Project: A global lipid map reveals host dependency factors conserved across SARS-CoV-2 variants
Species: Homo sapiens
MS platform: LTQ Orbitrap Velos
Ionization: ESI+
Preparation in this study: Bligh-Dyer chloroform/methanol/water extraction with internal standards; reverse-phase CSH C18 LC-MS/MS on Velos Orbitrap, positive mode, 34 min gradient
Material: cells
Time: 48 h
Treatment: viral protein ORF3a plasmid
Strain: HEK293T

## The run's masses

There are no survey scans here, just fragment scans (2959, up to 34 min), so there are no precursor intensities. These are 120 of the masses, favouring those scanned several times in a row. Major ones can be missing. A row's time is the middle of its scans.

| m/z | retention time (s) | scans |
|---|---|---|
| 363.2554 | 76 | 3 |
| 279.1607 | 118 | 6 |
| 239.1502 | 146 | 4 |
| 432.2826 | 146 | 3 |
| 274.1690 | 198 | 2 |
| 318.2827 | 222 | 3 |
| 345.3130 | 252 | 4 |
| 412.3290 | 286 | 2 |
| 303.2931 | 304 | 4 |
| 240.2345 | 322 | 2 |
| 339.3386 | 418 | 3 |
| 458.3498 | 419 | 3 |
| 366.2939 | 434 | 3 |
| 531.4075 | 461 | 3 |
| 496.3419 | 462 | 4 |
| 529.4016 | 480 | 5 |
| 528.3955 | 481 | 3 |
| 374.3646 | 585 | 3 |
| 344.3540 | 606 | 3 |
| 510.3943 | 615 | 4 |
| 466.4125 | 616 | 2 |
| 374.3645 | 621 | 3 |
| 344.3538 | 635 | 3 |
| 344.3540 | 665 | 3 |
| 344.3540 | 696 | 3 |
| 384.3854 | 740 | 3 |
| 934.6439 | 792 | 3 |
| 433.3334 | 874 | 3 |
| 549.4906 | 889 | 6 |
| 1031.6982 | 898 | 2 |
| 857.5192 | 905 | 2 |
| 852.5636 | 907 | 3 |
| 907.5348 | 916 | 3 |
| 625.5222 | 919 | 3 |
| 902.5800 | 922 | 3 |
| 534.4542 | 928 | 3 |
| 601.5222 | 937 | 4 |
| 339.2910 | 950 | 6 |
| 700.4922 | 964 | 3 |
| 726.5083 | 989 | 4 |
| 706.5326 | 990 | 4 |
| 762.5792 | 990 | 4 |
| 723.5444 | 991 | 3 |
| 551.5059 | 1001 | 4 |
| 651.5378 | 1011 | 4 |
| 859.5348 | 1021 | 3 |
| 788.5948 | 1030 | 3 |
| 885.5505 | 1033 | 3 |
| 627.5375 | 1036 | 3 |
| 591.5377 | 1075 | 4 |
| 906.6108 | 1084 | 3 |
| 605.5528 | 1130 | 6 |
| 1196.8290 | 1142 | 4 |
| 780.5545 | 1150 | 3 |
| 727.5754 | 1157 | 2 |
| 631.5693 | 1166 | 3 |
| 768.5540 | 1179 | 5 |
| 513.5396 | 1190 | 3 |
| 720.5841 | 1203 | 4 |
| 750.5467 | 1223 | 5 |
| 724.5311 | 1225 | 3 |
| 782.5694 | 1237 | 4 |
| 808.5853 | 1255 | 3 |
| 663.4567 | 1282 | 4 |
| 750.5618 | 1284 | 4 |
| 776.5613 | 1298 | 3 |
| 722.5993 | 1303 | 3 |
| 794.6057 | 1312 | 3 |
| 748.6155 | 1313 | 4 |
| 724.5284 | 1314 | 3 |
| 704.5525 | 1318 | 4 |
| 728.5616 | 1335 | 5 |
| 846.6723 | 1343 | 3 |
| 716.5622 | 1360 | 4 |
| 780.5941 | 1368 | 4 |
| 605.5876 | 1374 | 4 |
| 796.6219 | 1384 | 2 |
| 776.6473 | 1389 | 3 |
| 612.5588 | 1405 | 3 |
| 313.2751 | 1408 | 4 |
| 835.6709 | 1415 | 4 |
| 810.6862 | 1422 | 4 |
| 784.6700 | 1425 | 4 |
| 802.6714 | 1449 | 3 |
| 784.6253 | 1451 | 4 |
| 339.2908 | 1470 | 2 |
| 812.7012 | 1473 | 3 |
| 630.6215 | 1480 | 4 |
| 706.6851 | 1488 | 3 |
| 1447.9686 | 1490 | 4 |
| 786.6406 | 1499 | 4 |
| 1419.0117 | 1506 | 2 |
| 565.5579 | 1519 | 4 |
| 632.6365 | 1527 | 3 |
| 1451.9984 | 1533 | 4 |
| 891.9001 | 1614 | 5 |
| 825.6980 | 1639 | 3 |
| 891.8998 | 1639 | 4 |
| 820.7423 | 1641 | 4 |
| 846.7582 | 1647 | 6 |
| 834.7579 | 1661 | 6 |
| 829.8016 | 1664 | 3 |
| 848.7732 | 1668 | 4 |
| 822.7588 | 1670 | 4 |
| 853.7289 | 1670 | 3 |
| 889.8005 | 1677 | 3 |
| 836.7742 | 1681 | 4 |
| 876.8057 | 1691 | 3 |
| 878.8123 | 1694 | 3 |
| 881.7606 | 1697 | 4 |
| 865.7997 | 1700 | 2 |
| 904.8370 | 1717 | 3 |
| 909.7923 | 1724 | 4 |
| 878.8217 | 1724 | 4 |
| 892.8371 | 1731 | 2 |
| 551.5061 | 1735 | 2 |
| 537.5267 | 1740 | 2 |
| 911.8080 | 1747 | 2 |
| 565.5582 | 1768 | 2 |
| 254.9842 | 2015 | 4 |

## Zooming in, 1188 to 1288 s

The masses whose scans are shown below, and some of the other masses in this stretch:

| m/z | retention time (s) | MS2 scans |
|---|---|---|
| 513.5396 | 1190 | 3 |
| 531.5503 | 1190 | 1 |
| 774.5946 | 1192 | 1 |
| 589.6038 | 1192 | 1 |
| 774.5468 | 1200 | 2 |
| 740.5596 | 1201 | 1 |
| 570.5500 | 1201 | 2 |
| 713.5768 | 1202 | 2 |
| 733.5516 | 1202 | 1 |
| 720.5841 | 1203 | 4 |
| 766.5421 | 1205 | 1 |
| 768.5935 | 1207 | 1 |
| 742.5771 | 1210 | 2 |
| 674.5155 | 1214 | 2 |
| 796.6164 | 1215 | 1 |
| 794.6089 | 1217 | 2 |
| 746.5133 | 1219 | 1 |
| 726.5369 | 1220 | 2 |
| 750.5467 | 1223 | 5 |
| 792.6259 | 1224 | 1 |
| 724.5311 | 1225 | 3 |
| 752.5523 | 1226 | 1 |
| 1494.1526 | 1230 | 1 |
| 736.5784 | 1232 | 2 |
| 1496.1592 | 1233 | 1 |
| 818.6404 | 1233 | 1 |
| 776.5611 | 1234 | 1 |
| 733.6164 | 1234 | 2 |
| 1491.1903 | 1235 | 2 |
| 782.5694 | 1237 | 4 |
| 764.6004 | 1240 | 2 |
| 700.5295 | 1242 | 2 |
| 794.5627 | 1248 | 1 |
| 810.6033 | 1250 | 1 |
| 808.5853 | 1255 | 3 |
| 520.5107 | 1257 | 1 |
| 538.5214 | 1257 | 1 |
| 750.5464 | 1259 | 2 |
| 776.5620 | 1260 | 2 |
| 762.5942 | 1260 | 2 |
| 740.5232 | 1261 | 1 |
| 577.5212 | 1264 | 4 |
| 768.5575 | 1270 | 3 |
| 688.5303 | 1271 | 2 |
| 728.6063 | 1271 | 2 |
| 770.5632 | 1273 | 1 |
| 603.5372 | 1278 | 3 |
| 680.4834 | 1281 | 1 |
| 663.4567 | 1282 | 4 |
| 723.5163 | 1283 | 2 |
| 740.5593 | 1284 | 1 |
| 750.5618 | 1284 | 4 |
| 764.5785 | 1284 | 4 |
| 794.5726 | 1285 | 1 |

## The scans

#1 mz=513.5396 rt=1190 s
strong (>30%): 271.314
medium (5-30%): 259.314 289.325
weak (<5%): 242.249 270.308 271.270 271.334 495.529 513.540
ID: Reads as inorganic or metal-containing ion. This scan alone may not settle the call.

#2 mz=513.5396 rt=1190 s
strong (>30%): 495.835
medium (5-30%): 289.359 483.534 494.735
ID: Reads as inorganic or metal-containing ion.

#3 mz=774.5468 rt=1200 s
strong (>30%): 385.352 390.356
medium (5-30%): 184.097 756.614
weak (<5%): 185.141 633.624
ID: The ion is C45H77NO7P+. This scan alone may not settle the call.

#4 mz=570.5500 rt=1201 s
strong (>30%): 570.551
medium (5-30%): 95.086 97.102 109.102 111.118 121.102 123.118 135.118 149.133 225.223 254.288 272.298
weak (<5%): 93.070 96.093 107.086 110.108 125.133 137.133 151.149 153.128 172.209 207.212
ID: By mass alone: 153.128 C10H17O+, 151.149 C11H19+, 149.133 C11H17+, 137.133 C10H17+, 135.118 C10H15+, 125.133 C9H17+, 123.118 C9H15+, 121.102 C9H13+, 111.118 C8H15+, 109.102 C8H13+, 107.086 C8H11+, 97.102 C7H13+, 95.086 C7H11+, 93.070 C7H9+. No confident formula. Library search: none.

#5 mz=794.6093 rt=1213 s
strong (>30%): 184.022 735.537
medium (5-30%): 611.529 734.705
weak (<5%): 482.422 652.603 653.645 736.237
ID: Ion formula probably C46H85NO7P+. This scan alone may not settle the call. Much of the strong signal is not assigned to this ion.

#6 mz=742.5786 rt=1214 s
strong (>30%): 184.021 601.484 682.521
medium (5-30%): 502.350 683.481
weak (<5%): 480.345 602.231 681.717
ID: Ion formula probably C42H81NO7P+. This scan alone may not settle the call.
Peak assignments:
682.521: C39H73NO6P+ (loss of C3H8O)

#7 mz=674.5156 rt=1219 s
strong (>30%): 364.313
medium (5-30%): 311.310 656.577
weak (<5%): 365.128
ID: Ion formula probably C37H73NO7P+. Class: Glycerophospholipids. This scan alone may not settle the call.

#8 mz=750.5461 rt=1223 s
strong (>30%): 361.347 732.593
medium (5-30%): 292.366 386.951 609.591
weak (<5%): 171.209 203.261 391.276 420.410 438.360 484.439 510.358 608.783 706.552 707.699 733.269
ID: Ion formula probably C43H77NO7P+. This scan alone may not settle the call. Much of the strong signal is not assigned to this ion.

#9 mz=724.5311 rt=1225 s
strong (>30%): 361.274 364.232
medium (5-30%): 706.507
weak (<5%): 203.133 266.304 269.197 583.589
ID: Ion formula probably C41H75NO7P+. This scan alone may not settle the call.

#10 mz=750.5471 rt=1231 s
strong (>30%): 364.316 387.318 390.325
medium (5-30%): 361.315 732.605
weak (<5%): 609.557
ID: Ion formula probably C43H77NO7P+. This scan alone may not settle the call.

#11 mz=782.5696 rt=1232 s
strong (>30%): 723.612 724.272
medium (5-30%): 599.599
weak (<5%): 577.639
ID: Ion formula probably C42H82NNaO8P+. Much of the strong signal is not assigned to this ion.

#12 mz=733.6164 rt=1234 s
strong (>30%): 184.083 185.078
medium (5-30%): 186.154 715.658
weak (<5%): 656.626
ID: Ion formula probably C41H84N2O6P+. The selected precursor is its M+2 isotope peak.

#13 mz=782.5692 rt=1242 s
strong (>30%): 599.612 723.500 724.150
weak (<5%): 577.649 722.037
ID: Likely the lipid PC O-34:2;O (C42H82NO8P, [M+Na]+).
Peak assignments:
723.500: C39H73NaO8P+ (loss of C3H9N)
599.612: C40H80NaO+ (loss of C2H2NO7P)

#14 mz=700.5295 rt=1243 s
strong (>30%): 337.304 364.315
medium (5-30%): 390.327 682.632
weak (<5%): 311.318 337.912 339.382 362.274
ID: Ion formula probably C39H75NO7P+. This scan alone may not settle the call.

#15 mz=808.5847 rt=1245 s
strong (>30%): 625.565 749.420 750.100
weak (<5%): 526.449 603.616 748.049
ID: The ion is C44H84NNaO8P+. This scan alone may not settle the call. Much of the strong signal is not assigned to this ion.

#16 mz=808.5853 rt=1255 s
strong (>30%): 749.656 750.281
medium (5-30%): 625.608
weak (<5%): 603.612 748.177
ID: Ion formula probably C44H84NNaO8P+. This scan alone may not settle the call. Much of the strong signal is not assigned to this ion.

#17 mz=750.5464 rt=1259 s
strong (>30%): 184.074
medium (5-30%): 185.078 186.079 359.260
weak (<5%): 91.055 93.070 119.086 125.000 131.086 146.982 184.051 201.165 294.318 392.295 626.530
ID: Ion formula probably C43H77NO7P+. Class: Glycerophospholipids.
Peak assignments:
359.260: C23H35O3+
184.074: C5H15NO4P+

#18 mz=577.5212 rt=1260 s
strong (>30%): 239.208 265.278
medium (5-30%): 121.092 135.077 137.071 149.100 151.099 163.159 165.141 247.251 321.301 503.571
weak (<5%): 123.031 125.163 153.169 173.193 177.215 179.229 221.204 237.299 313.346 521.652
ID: The ion is C37H69O4+. This scan alone may not settle the call. Much of the strong signal is not assigned to this ion.

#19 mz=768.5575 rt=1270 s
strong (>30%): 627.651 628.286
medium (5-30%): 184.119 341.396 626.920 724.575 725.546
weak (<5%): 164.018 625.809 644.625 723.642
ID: Ion formula probably C43H79NO8P+. Much of the strong signal is not assigned to this ion.

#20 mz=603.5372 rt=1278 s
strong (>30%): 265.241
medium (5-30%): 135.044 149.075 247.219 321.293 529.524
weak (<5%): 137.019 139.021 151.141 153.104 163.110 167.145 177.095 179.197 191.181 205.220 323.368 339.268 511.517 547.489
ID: Ion formula probably C39H71O4+. Much of the strong signal is not assigned to this ion.

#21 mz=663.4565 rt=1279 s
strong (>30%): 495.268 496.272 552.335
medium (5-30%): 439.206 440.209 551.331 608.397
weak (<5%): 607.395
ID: Likely Tris(2,4-di-tert-butylphenyl)phosphate, CC(C)(C)c1ccc(OP(=O)(Oc2ccc(C(C)(C)C)cc2C(C)(C)C)Oc2ccc(C(C)(C)C)cc2C(C)(C)C)c(C(C)(C)C)c1 (C42H63O4P, [M+H]+).

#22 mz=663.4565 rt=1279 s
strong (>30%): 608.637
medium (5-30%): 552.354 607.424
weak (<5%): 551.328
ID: The ion is C42H64O4P+. This scan alone may not settle the call. Much of the strong signal is not assigned to this ion.

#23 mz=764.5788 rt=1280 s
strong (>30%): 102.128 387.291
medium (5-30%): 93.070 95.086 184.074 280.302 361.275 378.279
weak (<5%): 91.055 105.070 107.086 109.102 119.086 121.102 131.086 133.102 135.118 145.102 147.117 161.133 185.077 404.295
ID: By mass alone: 102.128 C6H16N+, 95.086 C7H11+, 93.070 C7H9+. No confident formula. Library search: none.

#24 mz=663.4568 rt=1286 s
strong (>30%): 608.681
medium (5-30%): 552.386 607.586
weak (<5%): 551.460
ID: The ion is C42H64O4P+. This scan alone may not settle the call. Much of the strong signal is not assigned to this ion.

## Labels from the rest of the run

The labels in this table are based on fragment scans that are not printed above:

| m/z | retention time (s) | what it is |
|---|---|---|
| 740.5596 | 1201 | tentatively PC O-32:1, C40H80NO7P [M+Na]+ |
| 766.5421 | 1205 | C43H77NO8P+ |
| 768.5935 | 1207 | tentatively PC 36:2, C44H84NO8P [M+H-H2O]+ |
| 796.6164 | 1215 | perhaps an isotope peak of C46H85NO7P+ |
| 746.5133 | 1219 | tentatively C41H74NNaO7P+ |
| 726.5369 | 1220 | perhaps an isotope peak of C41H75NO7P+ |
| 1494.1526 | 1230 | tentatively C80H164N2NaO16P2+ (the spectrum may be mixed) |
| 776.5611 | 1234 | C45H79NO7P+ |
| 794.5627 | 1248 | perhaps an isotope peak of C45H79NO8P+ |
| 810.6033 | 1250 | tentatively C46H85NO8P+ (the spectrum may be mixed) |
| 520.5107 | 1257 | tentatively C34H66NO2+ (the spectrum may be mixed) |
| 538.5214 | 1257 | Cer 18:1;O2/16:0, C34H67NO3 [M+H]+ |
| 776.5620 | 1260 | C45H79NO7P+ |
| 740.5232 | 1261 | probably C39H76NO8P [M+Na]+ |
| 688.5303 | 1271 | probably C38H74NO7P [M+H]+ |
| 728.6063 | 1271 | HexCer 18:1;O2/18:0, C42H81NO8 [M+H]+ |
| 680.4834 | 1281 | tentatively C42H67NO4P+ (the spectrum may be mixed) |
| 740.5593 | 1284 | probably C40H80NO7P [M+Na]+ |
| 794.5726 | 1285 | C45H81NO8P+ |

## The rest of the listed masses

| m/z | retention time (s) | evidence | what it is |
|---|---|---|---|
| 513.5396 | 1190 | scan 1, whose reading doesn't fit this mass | no label |
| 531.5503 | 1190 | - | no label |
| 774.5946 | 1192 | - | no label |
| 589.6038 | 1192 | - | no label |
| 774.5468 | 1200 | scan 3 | probably C45H77NO7P+ |
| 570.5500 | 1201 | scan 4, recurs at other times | no label (perhaps background, or a peak's tail) |
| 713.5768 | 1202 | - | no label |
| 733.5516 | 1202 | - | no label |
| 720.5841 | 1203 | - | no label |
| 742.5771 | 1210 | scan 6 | tentatively C42H81NO7P+ |
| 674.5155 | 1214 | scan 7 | tentatively C37H73NO7P+ |
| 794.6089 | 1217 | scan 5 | tentatively C46H85NO7P+ (the spectrum may be mixed) |
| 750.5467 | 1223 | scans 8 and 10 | tentatively C43H77NO7P+ (the spectrum may be mixed) |
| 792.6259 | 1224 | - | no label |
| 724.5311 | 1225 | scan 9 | tentatively C41H75NO7P+ |
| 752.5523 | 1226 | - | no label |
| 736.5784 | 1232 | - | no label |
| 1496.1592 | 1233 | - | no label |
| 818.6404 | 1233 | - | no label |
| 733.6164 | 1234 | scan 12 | perhaps an isotope peak of C41H84N2O6P+ |
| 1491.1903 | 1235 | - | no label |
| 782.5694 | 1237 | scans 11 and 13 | likely PC O-34:2;O, C42H82NO8P [M+Na]+ |
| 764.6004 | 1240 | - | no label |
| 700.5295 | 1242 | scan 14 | tentatively C39H75NO7P+ |
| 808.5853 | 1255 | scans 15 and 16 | probably C44H84NNaO8P+ (the spectrum may be mixed) |
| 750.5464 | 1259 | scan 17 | tentatively C43H77NO7P+ |
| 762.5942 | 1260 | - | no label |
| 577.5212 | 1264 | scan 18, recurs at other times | probably C37H69O4+ (the spectrum may be mixed) (perhaps background, or a peak's tail) |
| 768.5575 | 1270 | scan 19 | tentatively C43H79NO8P+ (the spectrum may be mixed) |
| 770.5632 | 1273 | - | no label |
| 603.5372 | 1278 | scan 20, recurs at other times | tentatively C39H71O4+ (the spectrum may be mixed) (perhaps background, or a peak's tail) |
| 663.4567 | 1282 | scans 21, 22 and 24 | likely Tris(2,4-di-tert-butylphenyl)phosphate, C42H63O4P [M+H]+, usually a lab contaminant |
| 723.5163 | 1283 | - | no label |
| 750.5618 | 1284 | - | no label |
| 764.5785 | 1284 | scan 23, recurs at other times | no label (perhaps background, or a peak's tail) |